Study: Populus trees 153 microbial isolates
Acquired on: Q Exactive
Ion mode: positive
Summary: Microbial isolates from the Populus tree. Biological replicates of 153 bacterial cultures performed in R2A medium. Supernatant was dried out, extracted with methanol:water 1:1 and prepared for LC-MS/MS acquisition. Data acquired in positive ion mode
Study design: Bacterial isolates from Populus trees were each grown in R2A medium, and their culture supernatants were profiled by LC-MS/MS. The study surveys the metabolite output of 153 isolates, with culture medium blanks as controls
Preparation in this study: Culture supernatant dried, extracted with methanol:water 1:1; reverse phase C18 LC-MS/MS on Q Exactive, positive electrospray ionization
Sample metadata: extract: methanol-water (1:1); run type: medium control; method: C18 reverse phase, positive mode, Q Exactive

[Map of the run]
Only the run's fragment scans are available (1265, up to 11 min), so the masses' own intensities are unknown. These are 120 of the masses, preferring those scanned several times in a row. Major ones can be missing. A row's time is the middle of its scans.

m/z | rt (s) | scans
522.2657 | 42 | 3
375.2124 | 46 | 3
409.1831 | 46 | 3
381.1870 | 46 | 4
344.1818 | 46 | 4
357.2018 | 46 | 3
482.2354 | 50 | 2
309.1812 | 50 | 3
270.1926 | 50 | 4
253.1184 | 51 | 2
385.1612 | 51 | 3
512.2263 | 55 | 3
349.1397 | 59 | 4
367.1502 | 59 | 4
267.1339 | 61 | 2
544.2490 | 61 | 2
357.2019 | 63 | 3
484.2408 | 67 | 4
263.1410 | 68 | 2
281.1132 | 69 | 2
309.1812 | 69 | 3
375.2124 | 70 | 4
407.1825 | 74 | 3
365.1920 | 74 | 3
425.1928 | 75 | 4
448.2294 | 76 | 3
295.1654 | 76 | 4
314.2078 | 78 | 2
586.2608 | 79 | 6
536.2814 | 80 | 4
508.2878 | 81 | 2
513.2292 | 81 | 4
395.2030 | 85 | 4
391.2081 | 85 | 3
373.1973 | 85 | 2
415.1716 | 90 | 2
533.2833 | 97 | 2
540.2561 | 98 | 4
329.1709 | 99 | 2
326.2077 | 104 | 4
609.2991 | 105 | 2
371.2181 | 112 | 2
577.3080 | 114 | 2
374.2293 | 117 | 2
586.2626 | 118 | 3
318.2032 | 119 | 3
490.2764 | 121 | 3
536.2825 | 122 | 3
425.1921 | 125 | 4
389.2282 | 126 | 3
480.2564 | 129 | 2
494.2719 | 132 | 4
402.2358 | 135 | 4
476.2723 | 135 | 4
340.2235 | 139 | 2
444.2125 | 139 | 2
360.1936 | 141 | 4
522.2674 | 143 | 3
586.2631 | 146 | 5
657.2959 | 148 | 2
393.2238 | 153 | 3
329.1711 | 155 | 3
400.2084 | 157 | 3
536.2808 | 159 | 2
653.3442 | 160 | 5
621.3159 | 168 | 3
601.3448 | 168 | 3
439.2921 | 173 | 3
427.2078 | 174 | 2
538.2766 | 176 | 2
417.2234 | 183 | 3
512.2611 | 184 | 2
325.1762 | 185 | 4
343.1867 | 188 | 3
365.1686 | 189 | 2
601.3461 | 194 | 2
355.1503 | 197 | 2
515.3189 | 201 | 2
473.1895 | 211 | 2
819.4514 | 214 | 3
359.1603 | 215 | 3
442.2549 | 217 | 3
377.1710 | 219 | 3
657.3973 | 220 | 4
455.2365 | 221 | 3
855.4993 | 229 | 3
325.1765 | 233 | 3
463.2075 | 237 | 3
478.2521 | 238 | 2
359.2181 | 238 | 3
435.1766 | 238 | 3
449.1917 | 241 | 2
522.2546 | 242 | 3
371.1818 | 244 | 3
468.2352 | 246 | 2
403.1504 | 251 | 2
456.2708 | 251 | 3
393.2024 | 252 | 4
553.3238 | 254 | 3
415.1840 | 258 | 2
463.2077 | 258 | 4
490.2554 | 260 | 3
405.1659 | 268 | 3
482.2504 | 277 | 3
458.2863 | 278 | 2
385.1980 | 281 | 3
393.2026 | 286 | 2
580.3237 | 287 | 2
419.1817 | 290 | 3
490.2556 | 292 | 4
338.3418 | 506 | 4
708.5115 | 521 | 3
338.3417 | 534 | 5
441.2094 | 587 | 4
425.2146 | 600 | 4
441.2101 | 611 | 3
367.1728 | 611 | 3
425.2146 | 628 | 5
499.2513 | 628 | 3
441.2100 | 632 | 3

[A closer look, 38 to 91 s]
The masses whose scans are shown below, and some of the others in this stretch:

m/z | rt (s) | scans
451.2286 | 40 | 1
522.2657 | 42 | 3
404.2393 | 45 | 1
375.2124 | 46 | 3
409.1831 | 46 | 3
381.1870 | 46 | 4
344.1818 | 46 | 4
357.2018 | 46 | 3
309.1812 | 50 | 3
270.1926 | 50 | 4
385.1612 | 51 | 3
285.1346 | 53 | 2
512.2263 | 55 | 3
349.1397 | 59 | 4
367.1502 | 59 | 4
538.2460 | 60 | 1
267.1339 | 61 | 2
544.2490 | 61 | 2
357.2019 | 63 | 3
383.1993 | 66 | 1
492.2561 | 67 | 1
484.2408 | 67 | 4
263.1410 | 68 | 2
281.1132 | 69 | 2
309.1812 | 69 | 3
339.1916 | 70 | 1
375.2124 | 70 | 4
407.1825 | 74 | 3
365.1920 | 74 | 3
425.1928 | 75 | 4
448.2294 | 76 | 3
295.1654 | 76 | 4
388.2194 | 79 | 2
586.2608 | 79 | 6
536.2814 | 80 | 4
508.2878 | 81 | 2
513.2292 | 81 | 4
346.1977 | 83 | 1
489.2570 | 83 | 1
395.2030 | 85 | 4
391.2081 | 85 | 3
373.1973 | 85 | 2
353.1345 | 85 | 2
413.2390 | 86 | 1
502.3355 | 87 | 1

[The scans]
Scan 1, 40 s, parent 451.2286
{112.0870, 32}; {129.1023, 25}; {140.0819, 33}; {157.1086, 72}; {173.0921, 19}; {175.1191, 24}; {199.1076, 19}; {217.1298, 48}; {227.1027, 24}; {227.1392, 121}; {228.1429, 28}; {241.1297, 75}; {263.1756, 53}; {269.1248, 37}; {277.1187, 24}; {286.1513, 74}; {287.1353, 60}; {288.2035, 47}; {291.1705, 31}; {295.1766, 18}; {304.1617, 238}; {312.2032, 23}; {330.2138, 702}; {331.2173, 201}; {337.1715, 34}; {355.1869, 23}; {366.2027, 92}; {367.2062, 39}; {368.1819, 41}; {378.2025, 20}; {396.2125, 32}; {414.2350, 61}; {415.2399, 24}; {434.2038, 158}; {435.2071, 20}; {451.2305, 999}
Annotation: Ion C20H31N6O6+, likely [M+H]+ of C20H30N6O6; structure open. Estimated probability 0.99.
Annotated peaks:
- m/z 112.0870 C5H10N3+
- m/z 140.0819 C6H10N3O+
- m/z 157.1086 C6H13N4O+
- m/z 217.1298 C8H17N4O3+
- m/z 227.1392 C11H19N2O3+
- m/z 241.1297 C10H17N4O3+
- m/z 263.1756 C15H23N2O2+ (loss of C5H8N4O4)
- m/z 269.1248 C11H17N4O4+ (loss of C9H14N2O2)
- m/z 286.1513 C11H20N5O4+ (loss of C9H11NO2)
- m/z 287.1353 C11H19N4O5+ (loss of C9H12N2O)
- m/z 288.2035 C12H26N5O3+ (loss of C8H5NO3)
- m/z 291.1705 C16H23N2O3+ (loss of C4H8N4O3)
- m/z 304.1617 C11H22N5O5+ (loss of C9H9NO)
- m/z 330.2138 C14H28N5O4+ (loss of C6H3NO2)
- m/z 366.2027 C18H28N3O5+ (loss of C2H3N3O)
- m/z 368.1819 C17H26N3O6+ (loss of C3H5N3)
- m/z 396.2125 C19H30N3O6+ (loss of CHN3)
- m/z 434.2038 C20H28N5O6+ (loss of NH3)
- m/z 451.2305 precursor
Chance of each structure for C20H30N6O6 [M+H]+:
- Arg-Glu-Phe, NC(N)=NCCCC(N)C(=O)NC(CCC(=O)O)C(=O)NC(Cc1ccccc1)C(=O)O 0.49
- something else 0.51

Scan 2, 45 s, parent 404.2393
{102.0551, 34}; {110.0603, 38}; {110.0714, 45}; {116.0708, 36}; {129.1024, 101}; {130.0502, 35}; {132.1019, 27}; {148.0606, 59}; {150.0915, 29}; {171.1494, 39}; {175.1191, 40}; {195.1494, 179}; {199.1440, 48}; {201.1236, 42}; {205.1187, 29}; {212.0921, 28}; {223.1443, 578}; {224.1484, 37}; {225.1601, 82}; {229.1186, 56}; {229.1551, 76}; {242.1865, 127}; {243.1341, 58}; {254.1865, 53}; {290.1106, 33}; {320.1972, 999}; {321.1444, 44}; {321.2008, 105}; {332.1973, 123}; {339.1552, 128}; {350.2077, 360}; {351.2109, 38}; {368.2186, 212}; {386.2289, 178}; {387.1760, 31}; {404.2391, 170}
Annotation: Ion C18H34N3O7+, likely [M+H]+ of C18H33N3O7; structure open. Estimated probability 0.80.
Annotated peaks:
- m/z 110.0714 C5H8N3+
- m/z 148.0606 C5H10NO4+
- m/z 195.1494 C11H19N2O+
- m/z 199.1440 C10H19N2O2+
- m/z 201.1236 C9H17N2O3+
- m/z 223.1443 C12H19N2O2+ (loss of C6H15NO5)
- m/z 225.1601 C12H21N2O2+ (loss of C6H13NO5)
- m/z 229.1186 C10H17N2O4+ (loss of C8H17NO3)
- m/z 229.1551 C11H21N2O3+ (loss of C7H13NO4)
- m/z 242.1865 C12H24N3O2+ (loss of C6H10O5)
- m/z 243.1341 C11H19N2O4+ (loss of C7H15NO3)
- m/z 254.1865 C13H24N3O2+ (loss of C5H10O5)
- m/z 320.1972 C17H26N3O3+
- m/z 332.1973 C18H26N3O3+
- m/z 350.2077 C18H28N3O4+ (loss of 3 H2O)
- m/z 368.2186 C18H30N3O5+ (loss of 2 H2O)
- m/z 386.2289 C18H32N3O6+ (loss of H2O)
- m/z 404.2391 precursor

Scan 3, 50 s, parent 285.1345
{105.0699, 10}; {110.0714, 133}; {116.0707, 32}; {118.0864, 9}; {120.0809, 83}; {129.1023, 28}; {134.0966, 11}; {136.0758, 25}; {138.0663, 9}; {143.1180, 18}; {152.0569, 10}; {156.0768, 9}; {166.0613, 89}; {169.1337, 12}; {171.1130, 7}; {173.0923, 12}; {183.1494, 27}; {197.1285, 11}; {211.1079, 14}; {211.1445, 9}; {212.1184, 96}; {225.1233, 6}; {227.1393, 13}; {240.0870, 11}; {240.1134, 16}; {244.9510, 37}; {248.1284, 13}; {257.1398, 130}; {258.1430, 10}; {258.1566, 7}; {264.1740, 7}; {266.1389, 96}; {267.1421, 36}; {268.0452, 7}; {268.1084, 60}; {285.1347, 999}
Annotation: Ion formula probably C15H17N4O2+. Estimated probability 0.70.
Annotated peaks:
- m/z 105.0699 C8H9+ (loss of C7H8N4O2)
- m/z 110.0714 C5H8N3+ (loss of C10H9NO2)
- m/z 116.0707 C5H10NO2+ (loss of C10H7N3)
- m/z 118.0864 C5H12NO2+ (loss of C10H5N3)
- m/z 134.0966 C9H12N+ (loss of C6H5N3O2)
- m/z 136.0758 C8H10NO+ (loss of C7H7N3O)
- m/z 138.0663 C6H8N3O+ (loss of C9H9NO)
- m/z 156.0768 C6H10N3O2+ (loss of C9H7N)
- m/z 166.0613 C7H8N3O2+ (loss of C8H9N)
- m/z 212.1184 C13H14N3+ (loss of C2H3NO2)
- m/z 240.1134 C14H14N3O+ (loss of CH3NO)
- m/z 257.1398 C14H17N4O+ (loss of CO)
- m/z 268.1084 C15H14N3O2+ (loss of NH3)
- m/z 285.1347 precursor
Chance of each structure for C15H16N4O2 [M+H]+:
- CYCLO(-HIS-PHE), O=C1NC(Cc2cnc[nH]2)C(=O)NC1Cc1ccccc1 0.34
- something else 0.66

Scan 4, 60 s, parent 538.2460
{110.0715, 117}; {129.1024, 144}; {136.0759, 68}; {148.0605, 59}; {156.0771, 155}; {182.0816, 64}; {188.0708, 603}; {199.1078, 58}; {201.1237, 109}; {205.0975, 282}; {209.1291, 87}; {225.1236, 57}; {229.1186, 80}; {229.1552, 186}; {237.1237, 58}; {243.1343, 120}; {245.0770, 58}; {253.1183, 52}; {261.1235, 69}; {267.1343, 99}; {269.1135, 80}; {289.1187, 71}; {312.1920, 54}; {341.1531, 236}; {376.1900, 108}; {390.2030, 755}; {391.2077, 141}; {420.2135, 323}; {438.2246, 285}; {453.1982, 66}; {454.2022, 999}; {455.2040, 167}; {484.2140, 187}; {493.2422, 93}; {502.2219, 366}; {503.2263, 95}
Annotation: Losses from the precursor: 3 H2O to 484.2140. Small ions: 156.0771 C6H10N3O2+, 136.0759 C8H10NO+, 110.0715 C5H8N3+.

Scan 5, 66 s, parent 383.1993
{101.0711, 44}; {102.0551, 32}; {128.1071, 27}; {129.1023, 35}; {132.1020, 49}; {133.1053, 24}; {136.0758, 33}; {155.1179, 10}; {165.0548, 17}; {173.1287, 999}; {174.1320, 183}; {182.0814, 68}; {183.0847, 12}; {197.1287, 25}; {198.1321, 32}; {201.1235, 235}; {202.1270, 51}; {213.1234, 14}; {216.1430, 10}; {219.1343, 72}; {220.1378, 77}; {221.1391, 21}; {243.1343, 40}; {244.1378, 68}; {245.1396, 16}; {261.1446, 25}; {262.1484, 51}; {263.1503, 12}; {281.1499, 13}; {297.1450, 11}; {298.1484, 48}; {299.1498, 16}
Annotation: Formula candidates: C19H31N2O4S+, score 0.14. Small ions: 173.1287 C8H17N2O2+.

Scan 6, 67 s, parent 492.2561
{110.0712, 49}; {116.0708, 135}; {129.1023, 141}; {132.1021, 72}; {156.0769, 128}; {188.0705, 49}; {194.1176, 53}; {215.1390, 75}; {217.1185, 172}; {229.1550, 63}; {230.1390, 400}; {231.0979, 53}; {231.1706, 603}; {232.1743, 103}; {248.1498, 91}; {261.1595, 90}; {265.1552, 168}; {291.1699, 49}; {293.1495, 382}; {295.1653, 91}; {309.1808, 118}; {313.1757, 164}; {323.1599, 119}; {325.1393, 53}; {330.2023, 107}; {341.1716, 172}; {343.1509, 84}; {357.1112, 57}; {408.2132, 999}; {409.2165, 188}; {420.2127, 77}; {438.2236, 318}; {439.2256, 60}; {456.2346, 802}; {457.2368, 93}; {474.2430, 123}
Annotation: Ion C21H38N3O10+, likely [M+H]+ of C21H37N3O10; structure open. Estimated probability 0.93. Likely class: Carboxylic acids and derivatives.
Annotated peaks:
- m/z 110.0712 C5H8N3+
- m/z 116.0708 C5H10NO2+
- m/z 132.1021 C6H14NO2+
- m/z 156.0769 C6H10N3O2+
- m/z 188.0705 C11H10NO2+
- m/z 194.1176 C11H16NO2+
- m/z 215.1390 C10H19N2O3+
- m/z 217.1185 C9H17N2O4+
- m/z 229.1550 C11H21N2O3+
- m/z 230.1390 C11H20NO4+
- m/z 231.0979 C9H15N2O5+
- m/z 231.1706 C11H23N2O3+
- m/z 248.1498 C11H22NO5+
- m/z 261.1595 C15H21N2O2+
- m/z 265.1552 C14H21N2O3+
- m/z 295.1653 C15H23N2O4+ (loss of C6H15NO6)
- m/z 309.1808 C16H25N2O4+ (loss of C5H13NO6)
- m/z 313.1757 C15H25N2O5+ (loss of C6H13NO5)
- m/z 330.2023 C15H28N3O5+ (loss of C6H10O5)
- m/z 341.1716 C16H25N2O6+ (loss of C5H13NO4)
- m/z 343.1509 C15H23N2O7+ (loss of C6H15NO3)
- m/z 408.2132 C20H30N3O6+
- m/z 420.2127 C21H30N3O6+
- m/z 438.2236 C21H32N3O7+ (loss of 3 H2O)
- m/z 456.2346 C21H34N3O8+ (loss of 2 H2O)

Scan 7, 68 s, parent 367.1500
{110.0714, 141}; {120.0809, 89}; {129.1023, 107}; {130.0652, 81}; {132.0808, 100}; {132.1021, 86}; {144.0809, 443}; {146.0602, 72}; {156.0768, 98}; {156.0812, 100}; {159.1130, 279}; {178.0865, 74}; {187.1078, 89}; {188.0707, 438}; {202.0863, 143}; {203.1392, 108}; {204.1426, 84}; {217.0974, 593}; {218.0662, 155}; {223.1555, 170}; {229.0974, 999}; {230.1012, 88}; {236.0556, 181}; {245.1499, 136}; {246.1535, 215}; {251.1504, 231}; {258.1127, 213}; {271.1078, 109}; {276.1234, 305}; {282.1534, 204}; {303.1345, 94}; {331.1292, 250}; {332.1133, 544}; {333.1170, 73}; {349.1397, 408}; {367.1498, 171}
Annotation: Ion C17H23N2O7+, likely [M+H]+ of C17H22N2O7; structure open. Estimated probability 0.98.
Annotated peaks:
- m/z 130.0652 C9H8N+
- m/z 132.0808 C9H10N+
- m/z 132.1021 C6H14NO2+
- m/z 144.0809 C10H10N+
- m/z 146.0602 C9H8NO+
- m/z 156.0812 C11H10N+
- m/z 159.1130 C7H15N2O2+
- m/z 178.0865 C10H12NO2+ (loss of C7H11NO5)
- m/z 187.1078 C8H15N2O3+ (loss of C9H8O4)
- m/z 188.0707 C11H10NO2+ (loss of C6H13NO5)
- m/z 202.0863 C12H12NO2+ (loss of C5H11NO5)
- m/z 203.1392 C9H19N2O3+ (loss of C8H4O4)
- m/z 217.0974 C12H13N2O2+ (loss of C5H10O5)
- m/z 218.0662 C8H12NO6+ (loss of C9H11NO)
- m/z 229.0974 C13H13N2O2+ (loss of C4H10O5)
- m/z 236.0556 C11H10NO5+ (loss of C6H13NO2)
- m/z 258.1127 C15H16NO3+ (loss of C2H7NO4)
- m/z 271.1078 C15H15N2O3+
- m/z 276.1234 C15H18NO4+ (loss of C2H5NO3)
- m/z 303.1345 C16H19N2O4+ (loss of CH2O2 + H2O)
- m/z 331.1292 C17H19N2O5+ (loss of 2 H2O)
- m/z 332.1133 C17H18NO6+ (loss of H2O + NH3)
- m/z 349.1397 C17H21N2O6+ (loss of H2O)
- m/z 367.1498 precursor

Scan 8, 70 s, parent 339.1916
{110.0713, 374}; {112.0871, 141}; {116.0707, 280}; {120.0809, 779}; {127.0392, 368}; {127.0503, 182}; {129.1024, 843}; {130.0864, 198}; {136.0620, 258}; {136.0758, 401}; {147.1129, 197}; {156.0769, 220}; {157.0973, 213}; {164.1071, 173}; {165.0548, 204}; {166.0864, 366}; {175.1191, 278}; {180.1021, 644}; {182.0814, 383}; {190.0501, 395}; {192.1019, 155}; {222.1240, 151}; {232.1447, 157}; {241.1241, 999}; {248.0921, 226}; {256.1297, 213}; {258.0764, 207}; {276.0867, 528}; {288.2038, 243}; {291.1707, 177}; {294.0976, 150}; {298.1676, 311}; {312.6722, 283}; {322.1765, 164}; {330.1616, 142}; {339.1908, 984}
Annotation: Composition C17H27N2O5+; not identified further. This ion alone may not settle the call. Estimated probability 0.95.
Annotated peaks:
- m/z 116.0707 C5H10NO2+
- m/z 127.0392 C6H7O3+
- m/z 127.0503 C5H7N2O2+
- m/z 130.0864 C6H12NO2+
- m/z 136.0758 C8H10NO+
- m/z 147.1129 C6H15N2O2+ (loss of C11H12O3)
- m/z 157.0973 C7H13N2O2+ (loss of C10H14O3)
- m/z 164.1071 C10H14NO+ (loss of C7H13NO4)
- m/z 165.0548 C9H9O3+ (loss of C8H18N2O2)
- m/z 166.0864 C9H12NO2+ (loss of C8H15NO3)
- m/z 180.1021 C10H14NO2+ (loss of C7H13NO3)
- m/z 182.0814 C9H12NO3+ (loss of C8H15NO2)
- m/z 192.1019 C11H14NO2+ (loss of C6H13NO3)
- m/z 291.1707 C16H23N2O3+ (loss of CH4O2)
- m/z 339.1908 precursor

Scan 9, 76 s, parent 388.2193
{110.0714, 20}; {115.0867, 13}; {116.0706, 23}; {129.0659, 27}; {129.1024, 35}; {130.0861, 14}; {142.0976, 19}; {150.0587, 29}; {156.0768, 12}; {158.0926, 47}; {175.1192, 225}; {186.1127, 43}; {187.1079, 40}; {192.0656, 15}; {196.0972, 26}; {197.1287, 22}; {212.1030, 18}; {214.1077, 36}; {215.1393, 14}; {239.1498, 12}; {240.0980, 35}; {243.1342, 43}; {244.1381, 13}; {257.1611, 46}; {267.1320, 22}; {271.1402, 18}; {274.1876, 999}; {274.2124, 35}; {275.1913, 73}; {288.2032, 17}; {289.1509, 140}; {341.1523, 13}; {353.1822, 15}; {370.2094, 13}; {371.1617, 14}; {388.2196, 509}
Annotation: Ion C16H30N5O6+, likely [M+H]+ of C16H29N5O6; structure open. Estimated probability 0.71.
Annotated peaks:
- m/z 158.0926 C6H12N3O2+
- m/z 175.1192 C6H15N4O2+
- m/z 186.1127 C9H16NO3+
- m/z 187.1079 C8H15N2O3+
- m/z 243.1342 C11H19N2O4+ (loss of C5H11N3O2)
- m/z 257.1611 C11H21N4O3+ (loss of C5H9NO3)
- m/z 274.1876 C11H24N5O3+ (loss of C5H6O3)
- m/z 289.1509 C11H21N4O5+ (loss of C5H9NO)
- m/z 388.2196 precursor

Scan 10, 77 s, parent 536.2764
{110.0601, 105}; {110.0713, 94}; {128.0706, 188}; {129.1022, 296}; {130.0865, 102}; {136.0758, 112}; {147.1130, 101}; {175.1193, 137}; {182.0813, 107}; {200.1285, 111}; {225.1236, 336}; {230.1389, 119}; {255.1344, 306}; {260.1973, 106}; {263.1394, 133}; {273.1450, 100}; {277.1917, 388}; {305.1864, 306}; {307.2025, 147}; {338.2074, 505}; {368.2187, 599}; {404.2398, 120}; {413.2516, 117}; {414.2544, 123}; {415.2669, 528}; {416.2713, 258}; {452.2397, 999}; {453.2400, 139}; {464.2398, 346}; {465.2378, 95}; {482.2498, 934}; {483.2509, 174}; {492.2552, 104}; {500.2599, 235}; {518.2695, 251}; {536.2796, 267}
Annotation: Small ions: 147.1130 C6H15N2O2+, 136.0758 C8H10NO+, 130.0865 C6H12NO2+, 128.0706 C6H10NO2+, 110.0713 C5H8N3+, 110.0601 C6H8NO+.

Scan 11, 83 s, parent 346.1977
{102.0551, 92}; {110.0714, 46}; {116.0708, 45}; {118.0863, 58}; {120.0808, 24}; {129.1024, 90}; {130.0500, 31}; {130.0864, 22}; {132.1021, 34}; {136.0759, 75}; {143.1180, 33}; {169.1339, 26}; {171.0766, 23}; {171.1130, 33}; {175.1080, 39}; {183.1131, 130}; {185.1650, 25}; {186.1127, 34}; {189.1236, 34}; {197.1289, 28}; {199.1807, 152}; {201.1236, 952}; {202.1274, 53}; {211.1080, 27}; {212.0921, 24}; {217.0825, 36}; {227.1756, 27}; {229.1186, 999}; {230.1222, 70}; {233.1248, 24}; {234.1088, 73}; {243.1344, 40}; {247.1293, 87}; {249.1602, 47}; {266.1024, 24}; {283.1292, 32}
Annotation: Ion C15H28N3O6+, likely [M+H]+ of C15H27N3O6; structure open. Estimated probability 0.98.
Annotated peaks:
- m/z 102.0551 C4H8NO2+
- m/z 110.0714 C5H8N3+
- m/z 116.0708 C5H10NO2+
- m/z 118.0863 C5H12NO2+
- m/z 136.0759 C8H10NO+
- m/z 183.1131 C9H15N2O2+ (loss of C6H13NO4)
- m/z 199.1807 C11H23N2O+ (loss of C4H5NO5)
- m/z 201.1236 C9H17N2O3+ (loss of C6H11NO3)
- m/z 229.1186 C10H17N2O4+ (loss of C5H11NO2)
- m/z 234.1088 C8H16N3O5+ (loss of C7H12O)
- m/z 247.1293 C10H19N2O5+ (loss of C5H9NO)
- m/z 249.1602 C14H21N2O2+
Chance of each structure for C15H27N3O6 [M+H]+:
- Val-Glu-Val, CC(C)C(N)C(=O)NC(CCC(=O)O)C(=O)NC(C(=O)O)C(C)C 0.10
- Glu-Val-Val, CC(C)C(NC(=O)C(NC(=O)C(N)CCC(=O)O)C(C)C)C(=O)O 0.04
- something else 0.86

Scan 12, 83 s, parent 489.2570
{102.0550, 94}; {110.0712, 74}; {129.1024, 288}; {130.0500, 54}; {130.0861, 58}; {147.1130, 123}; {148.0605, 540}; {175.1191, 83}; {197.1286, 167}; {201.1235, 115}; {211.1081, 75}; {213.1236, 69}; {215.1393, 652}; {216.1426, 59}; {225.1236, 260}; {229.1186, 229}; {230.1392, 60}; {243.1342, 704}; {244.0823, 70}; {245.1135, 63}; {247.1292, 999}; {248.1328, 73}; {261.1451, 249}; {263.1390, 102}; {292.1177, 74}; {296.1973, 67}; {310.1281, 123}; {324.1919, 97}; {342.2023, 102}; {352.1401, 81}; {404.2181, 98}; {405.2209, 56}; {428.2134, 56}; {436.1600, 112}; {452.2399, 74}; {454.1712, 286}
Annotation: Ion C21H37N4O9+, likely [M+H]+ of C21H36N4O9; structure open. Estimated probability 0.97. Likely class: Polypeptides.
Annotated peaks:
- m/z 102.0550 C4H8NO2+
- m/z 110.0712 C5H8N3+
- m/z 130.0500 C5H8NO3+
- m/z 130.0861 C6H12NO2+
- m/z 147.1130 C6H15N2O2+
- m/z 148.0605 C5H10NO4+
- m/z 175.1191 C6H15N4O2+
- m/z 197.1286 C10H17N2O2+
- m/z 201.1235 C9H17N2O3+
- m/z 211.1081 C10H15N2O3+
- m/z 213.1236 C10H17N2O3+
- m/z 215.1393 C10H19N2O3+
- m/z 225.1236 C11H17N2O3+
- m/z 229.1186 C10H17N2O4+
- m/z 230.1392 C11H20NO4+
- m/z 243.1342 C11H19N2O4+
- m/z 244.0823 C10H14NO6+
- m/z 245.1135 C10H17N2O5+
- m/z 247.1292 C10H19N2O5+
- m/z 261.1451 C11H21N2O5+
- m/z 263.1390 C14H19N2O3+
- m/z 296.1973 C15H26N3O3+ (loss of C6H11NO6)
- m/z 310.1281 C15H20NO6+ (loss of C6H17N3O3)
- m/z 324.1919 C16H26N3O4+ (loss of C5H11NO5)
- m/z 342.2023 C16H28N3O5+ (loss of C5H9NO4)

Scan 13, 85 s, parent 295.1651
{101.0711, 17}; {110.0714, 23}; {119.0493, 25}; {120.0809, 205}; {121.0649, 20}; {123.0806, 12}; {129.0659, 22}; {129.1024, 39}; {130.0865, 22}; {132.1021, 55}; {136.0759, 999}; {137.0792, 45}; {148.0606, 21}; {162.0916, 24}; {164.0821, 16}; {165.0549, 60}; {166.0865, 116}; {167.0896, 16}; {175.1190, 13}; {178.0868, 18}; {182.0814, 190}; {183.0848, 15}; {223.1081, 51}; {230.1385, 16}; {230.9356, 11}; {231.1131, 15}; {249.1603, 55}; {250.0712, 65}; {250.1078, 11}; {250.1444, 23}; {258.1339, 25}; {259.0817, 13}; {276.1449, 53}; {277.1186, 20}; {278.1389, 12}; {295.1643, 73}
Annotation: Formula C15H22N2O4, ion [M+H]+. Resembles H-Tyr-Leu-OH (NC(Cc1ccc(O)cc1)C(=O)NC(CC(C)C)C(=O)O) but not peak for peak; possibly an isomer. Class: Carboxylic acids and derivatives.
Annotated peaks:
- m/z 119.0493 C8H7O+ (loss of C7H16N2O3)
- m/z 121.0649 C8H9O+ (loss of C7H14N2O3)
- m/z 130.0865 C6H12NO2+ (loss of C9H11NO2)
- m/z 132.1021 C6H14NO2+ (loss of C9H9NO2)
- m/z 136.0759 C8H10NO+ (loss of C7H13NO3)
- m/z 166.0865 C9H12NO2+ (loss of C6H11NO2)
- m/z 249.1603 C14H21N2O2+ (loss of CH2O2)
- m/z 250.1444 C14H20NO3+ (loss of CH3NO)
- m/z 278.1389 C15H20NO4+ (loss of NH3)
- m/z 295.1643 precursor

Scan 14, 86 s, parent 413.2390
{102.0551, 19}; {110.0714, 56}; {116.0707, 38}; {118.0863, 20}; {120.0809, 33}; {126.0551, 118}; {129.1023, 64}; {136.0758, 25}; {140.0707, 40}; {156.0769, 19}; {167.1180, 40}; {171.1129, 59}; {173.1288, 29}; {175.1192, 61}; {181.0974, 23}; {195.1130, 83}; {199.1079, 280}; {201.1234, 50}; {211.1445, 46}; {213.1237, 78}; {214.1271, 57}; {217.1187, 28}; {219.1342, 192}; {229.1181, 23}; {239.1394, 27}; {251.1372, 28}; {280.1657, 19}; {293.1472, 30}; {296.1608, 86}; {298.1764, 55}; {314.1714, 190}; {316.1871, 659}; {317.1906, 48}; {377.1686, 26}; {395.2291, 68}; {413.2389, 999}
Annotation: Ion C19H33N4O6+, likely [M+H]+ of C19H32N4O6; structure open. Estimated probability 0.99.
Annotated peaks:
- m/z 110.0714 C5H8N3+
- m/z 116.0707 C5H10NO2+
- m/z 126.0551 C6H8NO2+
- m/z 140.0707 C7H10NO2+
- m/z 167.1180 C9H15N2O+
- m/z 171.1129 C8H15N2O2+
- m/z 173.1288 C8H17N2O2+
- m/z 175.1192 C6H15N4O2+
- m/z 195.1130 C10H15N2O2+
- m/z 199.1079 C9H15N2O3+
- m/z 201.1234 C9H17N2O3+
- m/z 211.1445 C11H19N2O2+
- m/z 213.1237 C10H17N2O3+
- m/z 217.1187 C9H17N2O4+ (loss of C10H16N2O2)
- m/z 219.1342 C9H19N2O4+ (loss of C10H14N2O2)
- m/z 239.1394 C12H19N2O3+ (loss of C7H14N2O3)
- m/z 296.1608 C14H22N3O4+ (loss of C5H11NO2)
- m/z 298.1764 C14H24N3O4+ (loss of C5H9NO2)
- m/z 314.1714 C14H24N3O5+ (loss of C5H9NO)
- m/z 316.1871 C14H26N3O5+ (loss of C5H7NO)
- m/z 395.2291 C19H31N4O5+ (loss of H2O)
- m/z 413.2389 precursor
Chance of each structure for C19H32N4O6 [M+H]+:
- CC(C)C(NC(=O)C(NC(=O)C1CCCN1C(=O)C1CCCN1)C(C)O)C(=O)O (in silico) 0.20
- something else 0.80

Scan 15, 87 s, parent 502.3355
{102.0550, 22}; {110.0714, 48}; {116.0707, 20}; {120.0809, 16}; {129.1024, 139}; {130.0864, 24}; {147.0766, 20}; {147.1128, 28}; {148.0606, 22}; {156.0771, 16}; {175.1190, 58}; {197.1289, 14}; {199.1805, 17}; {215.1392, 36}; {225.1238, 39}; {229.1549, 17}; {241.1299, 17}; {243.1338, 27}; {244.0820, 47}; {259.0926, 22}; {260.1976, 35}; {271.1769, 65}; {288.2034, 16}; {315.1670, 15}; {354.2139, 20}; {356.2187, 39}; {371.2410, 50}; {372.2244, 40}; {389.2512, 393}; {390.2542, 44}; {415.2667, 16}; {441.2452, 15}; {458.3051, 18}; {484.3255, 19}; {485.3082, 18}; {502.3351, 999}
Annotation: Ion C22H44N7O6+, likely [M+H]+ of C22H43N7O6; structure open. Estimated probability 0.96.
Annotated peaks:
- m/z 102.0550 C4H8NO2+
- m/z 110.0714 C5H8N3+
- m/z 116.0707 C5H10NO2+
- m/z 130.0864 C6H12NO2+
- m/z 147.0766 C5H11N2O3+
- m/z 147.1128 C6H15N2O2+
- m/z 148.0606 C5H10NO4+
- m/z 156.0771 C6H10N3O2+
- m/z 175.1190 C6H15N4O2+
- m/z 199.1805 C11H23N2O+
- m/z 215.1392 C10H19N2O3+
- m/z 225.1238 C11H17N2O3+
- m/z 229.1549 C11H21N2O3+
- m/z 241.1299 C10H17N4O3+
- m/z 243.1338 C11H19N2O4+
- m/z 244.0820 C10H14NO6+
- m/z 259.0926 C10H15N2O6+
- m/z 260.1976 C12H26N3O3+
- m/z 271.1769 C12H23N4O3+
- m/z 288.2034 C12H26N5O3+
- m/z 354.2139 C16H28N5O4+ (loss of C6H16N2O2)
- m/z 356.2187 C17H30N3O5+ (loss of C5H14N4O)
- m/z 371.2410 C16H31N6O4+ (loss of C6H13NO2)
- m/z 372.2244 C16H30N5O5+ (loss of C6H14N2O)
- m/z 389.2512 C16H33N6O5+ (loss of C6H11NO)
- m/z 415.2667 C18H35N6O5+ (loss of C4H9NO)
- m/z 484.3255 C22H42N7O5+ (loss of H2O)
- m/z 485.3082 C22H41N6O6+ (loss of NH3)
- m/z 502.3351 precursor

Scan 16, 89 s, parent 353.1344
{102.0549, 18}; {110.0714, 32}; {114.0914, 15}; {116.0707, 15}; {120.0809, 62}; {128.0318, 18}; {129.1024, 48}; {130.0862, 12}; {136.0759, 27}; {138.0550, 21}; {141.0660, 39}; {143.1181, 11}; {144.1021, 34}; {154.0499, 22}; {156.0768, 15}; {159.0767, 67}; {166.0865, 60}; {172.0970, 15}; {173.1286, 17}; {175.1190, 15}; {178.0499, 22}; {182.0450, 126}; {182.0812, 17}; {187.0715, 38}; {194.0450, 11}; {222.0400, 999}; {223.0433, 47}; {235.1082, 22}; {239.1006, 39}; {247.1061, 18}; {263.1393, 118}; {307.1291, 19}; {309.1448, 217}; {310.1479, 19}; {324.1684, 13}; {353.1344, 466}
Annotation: Ion C16H21N2O7+, likely [M+H]+ of C16H20N2O7; structure open. Estimated probability 0.86.
Annotated peaks:
- m/z 159.0767 C6H11N2O3+ (loss of C10H10O4)
- m/z 166.0865 C9H12NO2+ (loss of C7H9NO5)
- m/z 182.0450 C8H8NO4+ (loss of C8H13NO3)
- m/z 222.0400 C10H8NO5+ (loss of C6H13NO2)
- m/z 263.1393 C14H19N2O3+ (loss of C2H2O4)
- m/z 309.1448 C15H21N2O5+ (loss of CO2)
- m/z 353.1344 precursor

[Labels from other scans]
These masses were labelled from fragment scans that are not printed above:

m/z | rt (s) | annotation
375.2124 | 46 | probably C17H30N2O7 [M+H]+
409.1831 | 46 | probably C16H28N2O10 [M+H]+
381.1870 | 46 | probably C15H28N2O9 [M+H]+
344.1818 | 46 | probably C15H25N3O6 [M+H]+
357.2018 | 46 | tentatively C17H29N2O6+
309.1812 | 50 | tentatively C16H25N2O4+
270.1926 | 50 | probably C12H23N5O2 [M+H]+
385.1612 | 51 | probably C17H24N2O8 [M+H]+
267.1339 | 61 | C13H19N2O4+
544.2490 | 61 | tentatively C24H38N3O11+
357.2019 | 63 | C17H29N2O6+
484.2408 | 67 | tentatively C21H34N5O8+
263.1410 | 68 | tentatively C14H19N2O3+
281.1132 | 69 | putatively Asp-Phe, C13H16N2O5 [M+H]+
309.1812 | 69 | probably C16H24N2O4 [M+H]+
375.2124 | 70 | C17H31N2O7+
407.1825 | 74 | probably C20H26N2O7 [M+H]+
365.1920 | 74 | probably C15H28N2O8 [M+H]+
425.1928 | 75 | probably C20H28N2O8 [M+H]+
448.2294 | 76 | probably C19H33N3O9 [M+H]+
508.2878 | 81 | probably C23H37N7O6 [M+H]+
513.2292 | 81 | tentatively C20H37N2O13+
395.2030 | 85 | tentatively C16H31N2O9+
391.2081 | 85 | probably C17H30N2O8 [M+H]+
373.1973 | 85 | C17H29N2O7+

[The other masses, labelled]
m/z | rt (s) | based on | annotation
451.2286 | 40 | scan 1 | probably C20H30N6O6 [M+H]+
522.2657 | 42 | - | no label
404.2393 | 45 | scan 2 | probably C18H33N3O7 [M+H]+
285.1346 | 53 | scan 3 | tentatively C15H17N4O2+
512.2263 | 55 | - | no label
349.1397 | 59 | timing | probably [M+H-H2O]+ of the molecule that gives 367.1502 (C17H22N2O7)
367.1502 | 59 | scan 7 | probably C17H22N2O7 [M+H]+
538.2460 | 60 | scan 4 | no label
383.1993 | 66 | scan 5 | no label
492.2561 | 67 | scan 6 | probably C21H37N3O10 [M+H]+
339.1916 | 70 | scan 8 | probably C17H27N2O5+
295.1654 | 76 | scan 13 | tentatively H-Tyr-Leu-OH or an isomer, C15H22N2O4 [M+H]+
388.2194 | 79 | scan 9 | probably C16H29N5O6 [M+H]+
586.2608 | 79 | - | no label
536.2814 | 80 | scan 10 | no label
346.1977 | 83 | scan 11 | probably C15H27N3O6 [M+H]+
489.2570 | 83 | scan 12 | probably C21H36N4O9 [M+H]+
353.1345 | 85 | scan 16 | probably C16H20N2O7 [M+H]+
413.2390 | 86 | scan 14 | probably C19H32N4O6 [M+H]+
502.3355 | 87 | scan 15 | probably C22H43N7O6 [M+H]+

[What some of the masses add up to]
- At 59 s, 2 masses probably come from one molecule, C17H22N2O7: 367.1502 [M+H]+ and 349.1397 [M+H-H2O]+.